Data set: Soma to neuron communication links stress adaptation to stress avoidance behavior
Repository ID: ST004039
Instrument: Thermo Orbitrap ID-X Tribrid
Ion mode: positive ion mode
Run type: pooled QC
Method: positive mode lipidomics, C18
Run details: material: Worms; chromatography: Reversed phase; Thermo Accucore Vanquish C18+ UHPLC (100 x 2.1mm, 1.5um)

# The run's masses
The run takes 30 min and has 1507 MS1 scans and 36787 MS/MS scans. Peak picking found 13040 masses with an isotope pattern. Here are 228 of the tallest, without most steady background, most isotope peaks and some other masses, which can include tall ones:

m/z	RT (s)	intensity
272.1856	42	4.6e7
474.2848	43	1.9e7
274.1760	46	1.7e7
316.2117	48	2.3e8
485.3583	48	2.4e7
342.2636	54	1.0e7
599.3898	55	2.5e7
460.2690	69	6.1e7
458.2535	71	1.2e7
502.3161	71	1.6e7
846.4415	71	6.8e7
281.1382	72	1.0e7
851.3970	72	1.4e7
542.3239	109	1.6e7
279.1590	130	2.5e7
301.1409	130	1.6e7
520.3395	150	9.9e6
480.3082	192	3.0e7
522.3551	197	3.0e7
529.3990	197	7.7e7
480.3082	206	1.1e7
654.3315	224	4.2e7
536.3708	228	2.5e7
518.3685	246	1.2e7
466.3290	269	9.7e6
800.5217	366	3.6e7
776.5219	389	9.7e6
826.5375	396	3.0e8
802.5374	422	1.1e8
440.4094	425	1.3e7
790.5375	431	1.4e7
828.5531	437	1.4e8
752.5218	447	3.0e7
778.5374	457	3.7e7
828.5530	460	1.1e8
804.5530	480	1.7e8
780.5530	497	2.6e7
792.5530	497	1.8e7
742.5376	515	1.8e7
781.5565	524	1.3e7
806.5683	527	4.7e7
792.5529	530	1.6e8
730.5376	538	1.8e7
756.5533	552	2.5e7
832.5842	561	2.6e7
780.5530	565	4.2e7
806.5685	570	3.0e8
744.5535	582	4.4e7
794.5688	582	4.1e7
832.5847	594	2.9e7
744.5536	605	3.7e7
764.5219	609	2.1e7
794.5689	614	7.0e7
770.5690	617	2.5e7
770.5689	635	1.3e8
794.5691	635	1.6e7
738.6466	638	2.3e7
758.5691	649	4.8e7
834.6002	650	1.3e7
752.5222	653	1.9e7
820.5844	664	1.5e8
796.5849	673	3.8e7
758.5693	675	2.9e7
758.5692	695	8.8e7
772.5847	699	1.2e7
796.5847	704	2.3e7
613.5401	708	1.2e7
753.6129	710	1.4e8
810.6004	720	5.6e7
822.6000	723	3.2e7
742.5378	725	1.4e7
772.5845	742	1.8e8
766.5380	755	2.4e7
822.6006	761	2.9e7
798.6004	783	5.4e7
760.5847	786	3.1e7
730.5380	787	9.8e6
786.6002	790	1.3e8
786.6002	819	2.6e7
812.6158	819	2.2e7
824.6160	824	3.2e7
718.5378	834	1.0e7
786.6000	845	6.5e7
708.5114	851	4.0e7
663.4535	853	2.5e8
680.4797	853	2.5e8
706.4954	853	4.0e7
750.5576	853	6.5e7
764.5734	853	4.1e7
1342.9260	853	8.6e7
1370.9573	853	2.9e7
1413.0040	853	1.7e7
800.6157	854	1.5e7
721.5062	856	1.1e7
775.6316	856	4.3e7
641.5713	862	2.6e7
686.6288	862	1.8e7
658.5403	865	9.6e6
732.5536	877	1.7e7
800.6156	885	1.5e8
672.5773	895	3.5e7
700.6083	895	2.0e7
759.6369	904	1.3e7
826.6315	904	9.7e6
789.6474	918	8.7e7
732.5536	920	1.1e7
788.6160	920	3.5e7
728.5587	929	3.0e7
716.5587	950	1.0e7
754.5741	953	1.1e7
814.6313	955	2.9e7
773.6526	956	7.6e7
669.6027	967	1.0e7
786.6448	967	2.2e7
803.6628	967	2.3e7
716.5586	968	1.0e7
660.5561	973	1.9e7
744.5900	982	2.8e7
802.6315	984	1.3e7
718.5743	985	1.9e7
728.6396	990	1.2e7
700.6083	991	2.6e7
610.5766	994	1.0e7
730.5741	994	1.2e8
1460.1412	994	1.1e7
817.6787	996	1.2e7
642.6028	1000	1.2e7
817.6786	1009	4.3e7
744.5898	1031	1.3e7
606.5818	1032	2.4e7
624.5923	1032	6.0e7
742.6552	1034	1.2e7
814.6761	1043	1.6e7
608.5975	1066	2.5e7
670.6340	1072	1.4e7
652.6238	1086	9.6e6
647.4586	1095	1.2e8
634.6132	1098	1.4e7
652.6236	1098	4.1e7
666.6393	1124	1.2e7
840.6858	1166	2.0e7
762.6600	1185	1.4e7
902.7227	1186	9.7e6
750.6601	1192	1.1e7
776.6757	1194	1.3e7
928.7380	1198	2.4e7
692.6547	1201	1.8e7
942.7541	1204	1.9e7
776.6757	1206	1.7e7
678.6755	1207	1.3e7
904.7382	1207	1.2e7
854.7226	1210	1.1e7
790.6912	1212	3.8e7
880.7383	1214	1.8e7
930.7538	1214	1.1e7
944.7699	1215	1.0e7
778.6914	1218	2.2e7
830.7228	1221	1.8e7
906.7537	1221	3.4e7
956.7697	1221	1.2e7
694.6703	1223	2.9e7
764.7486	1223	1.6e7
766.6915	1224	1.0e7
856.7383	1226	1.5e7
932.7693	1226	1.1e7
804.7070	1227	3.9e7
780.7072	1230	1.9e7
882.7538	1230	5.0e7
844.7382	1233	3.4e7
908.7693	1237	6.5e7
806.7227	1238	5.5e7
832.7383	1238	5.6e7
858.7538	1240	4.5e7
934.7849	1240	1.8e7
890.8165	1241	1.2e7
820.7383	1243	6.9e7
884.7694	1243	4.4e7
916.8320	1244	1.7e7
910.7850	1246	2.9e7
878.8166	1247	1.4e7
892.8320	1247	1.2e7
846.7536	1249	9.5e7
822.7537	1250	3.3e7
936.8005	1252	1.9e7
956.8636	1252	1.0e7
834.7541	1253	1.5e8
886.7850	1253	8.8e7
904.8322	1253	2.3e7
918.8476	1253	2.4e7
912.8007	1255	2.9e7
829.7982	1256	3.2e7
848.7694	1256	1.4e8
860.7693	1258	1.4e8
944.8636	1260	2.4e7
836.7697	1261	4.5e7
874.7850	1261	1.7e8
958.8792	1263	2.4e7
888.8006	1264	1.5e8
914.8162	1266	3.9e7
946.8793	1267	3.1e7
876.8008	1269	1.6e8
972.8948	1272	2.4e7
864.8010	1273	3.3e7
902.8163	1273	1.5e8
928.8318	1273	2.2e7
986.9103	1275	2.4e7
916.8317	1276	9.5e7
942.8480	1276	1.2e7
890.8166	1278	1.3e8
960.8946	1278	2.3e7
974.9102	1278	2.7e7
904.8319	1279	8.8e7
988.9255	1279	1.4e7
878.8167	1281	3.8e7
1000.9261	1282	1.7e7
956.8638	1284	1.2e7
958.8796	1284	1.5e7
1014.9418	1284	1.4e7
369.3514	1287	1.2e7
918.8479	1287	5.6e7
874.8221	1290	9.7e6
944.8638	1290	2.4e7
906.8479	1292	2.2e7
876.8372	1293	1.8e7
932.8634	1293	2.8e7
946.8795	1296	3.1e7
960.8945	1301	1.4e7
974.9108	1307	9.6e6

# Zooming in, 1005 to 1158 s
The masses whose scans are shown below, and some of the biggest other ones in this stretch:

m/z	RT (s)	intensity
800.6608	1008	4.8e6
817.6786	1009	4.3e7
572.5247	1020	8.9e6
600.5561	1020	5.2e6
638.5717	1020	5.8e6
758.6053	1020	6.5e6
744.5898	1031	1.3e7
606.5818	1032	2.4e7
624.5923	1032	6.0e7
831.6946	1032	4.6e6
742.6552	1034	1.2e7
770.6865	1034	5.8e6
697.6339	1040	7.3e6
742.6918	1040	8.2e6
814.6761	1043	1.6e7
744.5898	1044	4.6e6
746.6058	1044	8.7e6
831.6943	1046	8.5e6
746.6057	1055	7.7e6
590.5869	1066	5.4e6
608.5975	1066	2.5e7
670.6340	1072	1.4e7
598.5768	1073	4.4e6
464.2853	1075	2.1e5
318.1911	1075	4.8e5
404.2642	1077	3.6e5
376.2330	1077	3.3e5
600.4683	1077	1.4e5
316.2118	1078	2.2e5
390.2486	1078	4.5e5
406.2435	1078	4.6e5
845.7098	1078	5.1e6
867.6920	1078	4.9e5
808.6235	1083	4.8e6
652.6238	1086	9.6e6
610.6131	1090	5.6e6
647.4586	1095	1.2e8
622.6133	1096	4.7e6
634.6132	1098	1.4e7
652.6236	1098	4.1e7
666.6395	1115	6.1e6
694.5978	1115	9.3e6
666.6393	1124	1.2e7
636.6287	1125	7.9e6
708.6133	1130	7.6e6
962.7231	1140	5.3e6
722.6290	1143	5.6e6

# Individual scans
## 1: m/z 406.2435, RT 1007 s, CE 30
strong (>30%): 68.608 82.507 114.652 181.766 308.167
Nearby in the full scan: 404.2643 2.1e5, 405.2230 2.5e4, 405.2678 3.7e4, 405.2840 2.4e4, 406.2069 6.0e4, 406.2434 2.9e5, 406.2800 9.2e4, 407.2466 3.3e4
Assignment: Tentative composition C19H36NO8+. This scan alone may not settle the call. Some main peaks are unassigned, so the spectrum may be mixed.

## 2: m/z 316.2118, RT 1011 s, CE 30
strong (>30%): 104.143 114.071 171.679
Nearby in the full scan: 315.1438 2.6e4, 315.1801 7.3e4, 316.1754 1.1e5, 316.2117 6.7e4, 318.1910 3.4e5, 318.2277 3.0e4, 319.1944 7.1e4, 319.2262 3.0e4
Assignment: Tentative composition C16H30NO5+. This scan alone may not settle the call. Some main peaks are unassigned, so the spectrum may be mixed. The spectrum may be mixed.

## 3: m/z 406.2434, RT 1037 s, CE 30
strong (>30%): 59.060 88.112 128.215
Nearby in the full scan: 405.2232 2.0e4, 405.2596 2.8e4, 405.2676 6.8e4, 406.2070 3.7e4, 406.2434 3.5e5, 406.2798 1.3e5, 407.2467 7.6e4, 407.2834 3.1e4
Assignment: Tentative composition C19H36NO8+. This scan alone may not settle the call.

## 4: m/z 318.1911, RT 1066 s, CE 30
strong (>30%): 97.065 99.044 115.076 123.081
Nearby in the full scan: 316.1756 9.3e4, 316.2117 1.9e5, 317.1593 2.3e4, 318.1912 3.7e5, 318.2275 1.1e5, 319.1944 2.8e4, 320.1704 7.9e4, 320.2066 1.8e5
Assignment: Tentative composition C15H28NO6+.
Peak formulas, by exact mass:
97.065 C6H9O+
99.044 C5H7O2+
115.076 C6H11O2+
123.081 C8H11O+

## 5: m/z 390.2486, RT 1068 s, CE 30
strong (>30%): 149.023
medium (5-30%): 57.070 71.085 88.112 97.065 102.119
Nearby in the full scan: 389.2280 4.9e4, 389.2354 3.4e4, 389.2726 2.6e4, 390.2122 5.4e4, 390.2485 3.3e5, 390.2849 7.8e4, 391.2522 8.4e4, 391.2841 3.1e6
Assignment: By mass alone: 97.065 C6H9O+, 88.112 C5H14N+, 71.085 C5H11+, 57.070 C4H9+. Formula: undetermined. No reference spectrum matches.

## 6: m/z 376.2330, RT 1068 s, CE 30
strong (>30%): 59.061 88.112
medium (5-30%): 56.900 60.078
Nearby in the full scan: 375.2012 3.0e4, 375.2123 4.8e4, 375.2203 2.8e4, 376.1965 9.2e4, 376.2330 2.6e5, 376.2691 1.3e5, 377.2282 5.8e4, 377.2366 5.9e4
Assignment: Tentative composition C18H34NO7+. This scan alone may not settle the call.
Peak formulas, by exact mass:
88.112 C5H14N+

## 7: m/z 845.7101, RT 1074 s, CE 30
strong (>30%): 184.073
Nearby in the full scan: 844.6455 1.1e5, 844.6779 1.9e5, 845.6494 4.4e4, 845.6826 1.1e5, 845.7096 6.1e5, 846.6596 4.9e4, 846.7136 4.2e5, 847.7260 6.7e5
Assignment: Tentative composition C48H98N2O7P+.
Peak formulas, by exact mass:
184.073 C5H15NO4P+

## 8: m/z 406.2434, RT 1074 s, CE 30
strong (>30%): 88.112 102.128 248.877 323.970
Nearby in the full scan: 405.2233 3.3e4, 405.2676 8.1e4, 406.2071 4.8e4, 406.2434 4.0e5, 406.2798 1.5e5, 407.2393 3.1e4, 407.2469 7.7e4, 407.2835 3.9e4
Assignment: Tentative composition C19H36NO8+. This scan alone may not settle the call.
Peak formulas, by exact mass:
88.112 C5H14N+
102.128 C6H16N+
Structure candidates for C19H32O8 [M+NH4]+, most likely first:
10% C=CC(=O)OCCOCC(CC)(COCCOC)COCCOC(=O)C=C
90% something else

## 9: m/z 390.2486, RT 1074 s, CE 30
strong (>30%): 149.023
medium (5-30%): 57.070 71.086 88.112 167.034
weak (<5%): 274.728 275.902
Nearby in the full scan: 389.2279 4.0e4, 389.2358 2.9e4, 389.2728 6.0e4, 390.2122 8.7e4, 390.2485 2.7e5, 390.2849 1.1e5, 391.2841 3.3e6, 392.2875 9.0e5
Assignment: By mass alone: 88.112 C5H14N+, 71.086 C5H11+, 57.070 C4H9+. Formula: undetermined. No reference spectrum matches.

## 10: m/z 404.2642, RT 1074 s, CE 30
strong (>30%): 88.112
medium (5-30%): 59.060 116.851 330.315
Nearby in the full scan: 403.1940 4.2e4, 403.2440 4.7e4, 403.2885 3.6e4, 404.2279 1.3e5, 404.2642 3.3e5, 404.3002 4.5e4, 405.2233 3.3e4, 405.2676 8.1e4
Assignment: Tentative composition C20H38NO7+. Another ion of the same compound would help confirm this.
Peak formulas, by exact mass:
88.112 C5H14N+

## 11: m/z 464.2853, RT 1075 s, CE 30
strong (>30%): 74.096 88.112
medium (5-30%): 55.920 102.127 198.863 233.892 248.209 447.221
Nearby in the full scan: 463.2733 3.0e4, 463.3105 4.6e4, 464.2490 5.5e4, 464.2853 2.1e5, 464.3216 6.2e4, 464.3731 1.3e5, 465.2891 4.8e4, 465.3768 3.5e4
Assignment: Tentative composition C22H42NO9+. Another ion of the same compound would help confirm this. The spectrum may be mixed.
Peak formulas, by exact mass:
74.096 C4H12N+
88.112 C5H14N+
102.127 C6H16N+

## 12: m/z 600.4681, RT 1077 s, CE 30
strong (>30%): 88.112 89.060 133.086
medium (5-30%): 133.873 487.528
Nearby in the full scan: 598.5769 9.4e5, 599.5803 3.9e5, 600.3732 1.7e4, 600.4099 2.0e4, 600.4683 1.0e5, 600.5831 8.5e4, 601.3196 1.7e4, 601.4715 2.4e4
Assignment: Tentative composition C30H66NO10+. Class: Organooxygen compounds. The spectrum may be mixed.
Peak formulas, by exact mass:
89.060 C4H9O2+
133.086 C6H13O3+

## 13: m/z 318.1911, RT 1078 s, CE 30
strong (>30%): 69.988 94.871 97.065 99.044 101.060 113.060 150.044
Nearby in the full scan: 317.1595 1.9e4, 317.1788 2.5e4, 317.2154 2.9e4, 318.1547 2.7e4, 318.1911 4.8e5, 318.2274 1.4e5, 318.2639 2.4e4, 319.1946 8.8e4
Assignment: Likely formula C15H24O6 ([M+NH4]+, ion C15H28NO6+). This scan alone may not settle the call.
Peak formulas, by exact mass:
97.065 C6H9O+
99.044 C5H7O2+
101.060 C5H9O2+
113.060 C6H9O2+

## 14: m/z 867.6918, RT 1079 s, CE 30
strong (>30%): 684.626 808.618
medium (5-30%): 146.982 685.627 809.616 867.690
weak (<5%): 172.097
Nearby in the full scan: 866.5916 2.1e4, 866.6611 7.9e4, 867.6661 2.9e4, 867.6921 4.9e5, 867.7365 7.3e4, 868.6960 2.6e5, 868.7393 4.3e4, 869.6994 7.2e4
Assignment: Likely the lipid SM 43:1;O3 (C48H97N2O7P, [M+Na]+).
Peak formulas, by exact mass:
146.982 C2H5NaO4P+
172.097 C8H14NO3+
808.618 C45H88NNaO7P+
867.690 C48H97N2NaO7P+ precursor

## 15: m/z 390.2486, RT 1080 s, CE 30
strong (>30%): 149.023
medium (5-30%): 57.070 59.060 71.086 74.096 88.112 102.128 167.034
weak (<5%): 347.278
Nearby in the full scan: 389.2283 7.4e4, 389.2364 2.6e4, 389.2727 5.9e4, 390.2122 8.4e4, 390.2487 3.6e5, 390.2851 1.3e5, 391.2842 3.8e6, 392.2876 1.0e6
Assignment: By mass alone: 102.128 C6H16N+, 88.112 C5H14N+, 74.096 C4H12N+, 71.086 C5H11+, 59.060 C2H7N2+, 57.070 C4H9+. Formula: undetermined. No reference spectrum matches.

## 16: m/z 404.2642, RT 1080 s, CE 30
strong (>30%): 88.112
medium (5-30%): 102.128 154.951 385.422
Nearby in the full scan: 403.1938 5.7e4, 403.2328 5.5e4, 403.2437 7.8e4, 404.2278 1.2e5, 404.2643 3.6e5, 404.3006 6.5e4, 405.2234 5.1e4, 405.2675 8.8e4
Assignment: Tentative composition C20H38NO7+. This scan alone may not settle the call.
Peak formulas, by exact mass:
88.112 C5H14N+
102.128 C6H16N+

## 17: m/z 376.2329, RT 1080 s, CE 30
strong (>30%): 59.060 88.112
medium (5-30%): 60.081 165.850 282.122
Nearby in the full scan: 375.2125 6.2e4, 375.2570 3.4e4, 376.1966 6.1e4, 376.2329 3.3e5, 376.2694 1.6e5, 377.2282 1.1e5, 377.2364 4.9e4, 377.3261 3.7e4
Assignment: Tentative composition C18H34NO7+. Another ion of the same compound would help confirm this.
Peak formulas, by exact mass:
60.081 C3H10N+
88.112 C5H14N+

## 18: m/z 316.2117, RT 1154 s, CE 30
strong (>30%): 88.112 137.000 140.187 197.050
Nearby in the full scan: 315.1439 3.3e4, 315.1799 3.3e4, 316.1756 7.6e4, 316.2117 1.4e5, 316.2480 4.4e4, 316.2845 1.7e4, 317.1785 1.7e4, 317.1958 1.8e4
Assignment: The ion is C16H30NO5+. This scan alone may not settle the call. Some main peaks are unassigned, so the spectrum may be mixed.

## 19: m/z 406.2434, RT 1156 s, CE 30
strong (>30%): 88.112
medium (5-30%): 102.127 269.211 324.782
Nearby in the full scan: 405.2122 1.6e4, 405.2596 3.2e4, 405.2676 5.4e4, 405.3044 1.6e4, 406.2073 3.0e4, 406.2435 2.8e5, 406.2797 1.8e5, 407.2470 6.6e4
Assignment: Tentative composition C19H36NO8+. This scan alone may not settle the call.
Peak formulas, by exact mass:
269.211 C16H29O3+

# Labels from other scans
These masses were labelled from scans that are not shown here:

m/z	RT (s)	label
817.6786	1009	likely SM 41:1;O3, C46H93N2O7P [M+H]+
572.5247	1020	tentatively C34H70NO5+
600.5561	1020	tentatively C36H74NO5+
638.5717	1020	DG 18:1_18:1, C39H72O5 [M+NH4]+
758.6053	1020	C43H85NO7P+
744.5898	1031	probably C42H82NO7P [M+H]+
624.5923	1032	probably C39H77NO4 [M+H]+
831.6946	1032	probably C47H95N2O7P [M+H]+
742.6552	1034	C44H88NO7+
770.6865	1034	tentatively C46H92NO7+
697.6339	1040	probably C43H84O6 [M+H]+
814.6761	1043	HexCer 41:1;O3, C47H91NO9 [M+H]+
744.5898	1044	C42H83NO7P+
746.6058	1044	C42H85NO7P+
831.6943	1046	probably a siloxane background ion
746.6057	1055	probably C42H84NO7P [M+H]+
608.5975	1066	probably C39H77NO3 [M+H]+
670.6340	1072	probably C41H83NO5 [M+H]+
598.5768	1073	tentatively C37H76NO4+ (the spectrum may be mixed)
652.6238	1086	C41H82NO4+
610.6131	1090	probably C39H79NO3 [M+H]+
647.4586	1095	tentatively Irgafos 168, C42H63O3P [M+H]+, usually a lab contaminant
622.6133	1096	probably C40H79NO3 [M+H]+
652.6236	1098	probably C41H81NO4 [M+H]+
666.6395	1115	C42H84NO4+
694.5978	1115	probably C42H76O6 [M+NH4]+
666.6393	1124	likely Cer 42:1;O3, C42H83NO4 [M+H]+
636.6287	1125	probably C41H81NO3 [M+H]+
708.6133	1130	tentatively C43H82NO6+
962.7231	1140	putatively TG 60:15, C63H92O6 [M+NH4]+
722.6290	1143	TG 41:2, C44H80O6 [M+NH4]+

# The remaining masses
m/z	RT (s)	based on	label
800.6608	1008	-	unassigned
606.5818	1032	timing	probably [M+H-H2O]+ of the molecule that gives 624.5923 (C39H77NO4)
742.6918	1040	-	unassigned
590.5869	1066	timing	probably [M+H-H2O]+ of the molecule that gives 608.5975 (C39H77NO3)
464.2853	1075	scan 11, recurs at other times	tentatively C22H42NO9+ (the spectrum may be mixed) (perhaps background, or a peak's tail)
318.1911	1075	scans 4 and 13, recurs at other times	probably C15H24O6 [M+NH4]+ (perhaps background, or a peak's tail)
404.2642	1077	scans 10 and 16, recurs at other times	tentatively C20H38NO7+ (perhaps background, or a peak's tail)
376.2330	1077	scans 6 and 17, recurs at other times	tentatively C18H34NO7+ (perhaps background, or a peak's tail)
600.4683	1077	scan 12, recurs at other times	tentatively C30H66NO10+ (the spectrum may be mixed) (perhaps background, or a peak's tail)
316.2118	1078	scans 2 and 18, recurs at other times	tentatively C16H30NO5+ (the spectrum may be mixed) (perhaps background, or a peak's tail)
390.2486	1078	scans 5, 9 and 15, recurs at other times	unassigned (perhaps background, or a peak's tail)
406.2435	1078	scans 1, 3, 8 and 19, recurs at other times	tentatively C19H36NO8+ (the spectrum may be mixed) (perhaps background, or a peak's tail)
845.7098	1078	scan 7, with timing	probably [M+H]+ of the molecule that gives 867.6920 (likely SM 43:1;O3)
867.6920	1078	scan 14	likely SM 43:1;O3, C48H97N2O7P [M+Na]+
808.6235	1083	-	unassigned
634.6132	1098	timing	probably [M+H-H2O]+ of the molecule that gives 652.6236 (C41H81NO4)

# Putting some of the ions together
- At 1032 s, 2 masses probably come from one molecule, C39H77NO4: 624.5923 [M+H]+ and 606.5818 [M+H-H2O]+.
- At 1066 s, 2 masses probably come from one molecule, C39H77NO3: 608.5975 [M+H]+ and 590.5869 [M+H-H2O]+.
- At 1078 s, 2 masses probably come from one molecule, likely SM 43:1;O3 (C48H97N2O7P): 867.6920 [M+Na]+ and 845.7098 [M+H]+.
- At 1098 s, 2 masses probably come from one molecule, C41H81NO4: 652.6236 [M+H]+ and 634.6132 [M+H-H2O]+.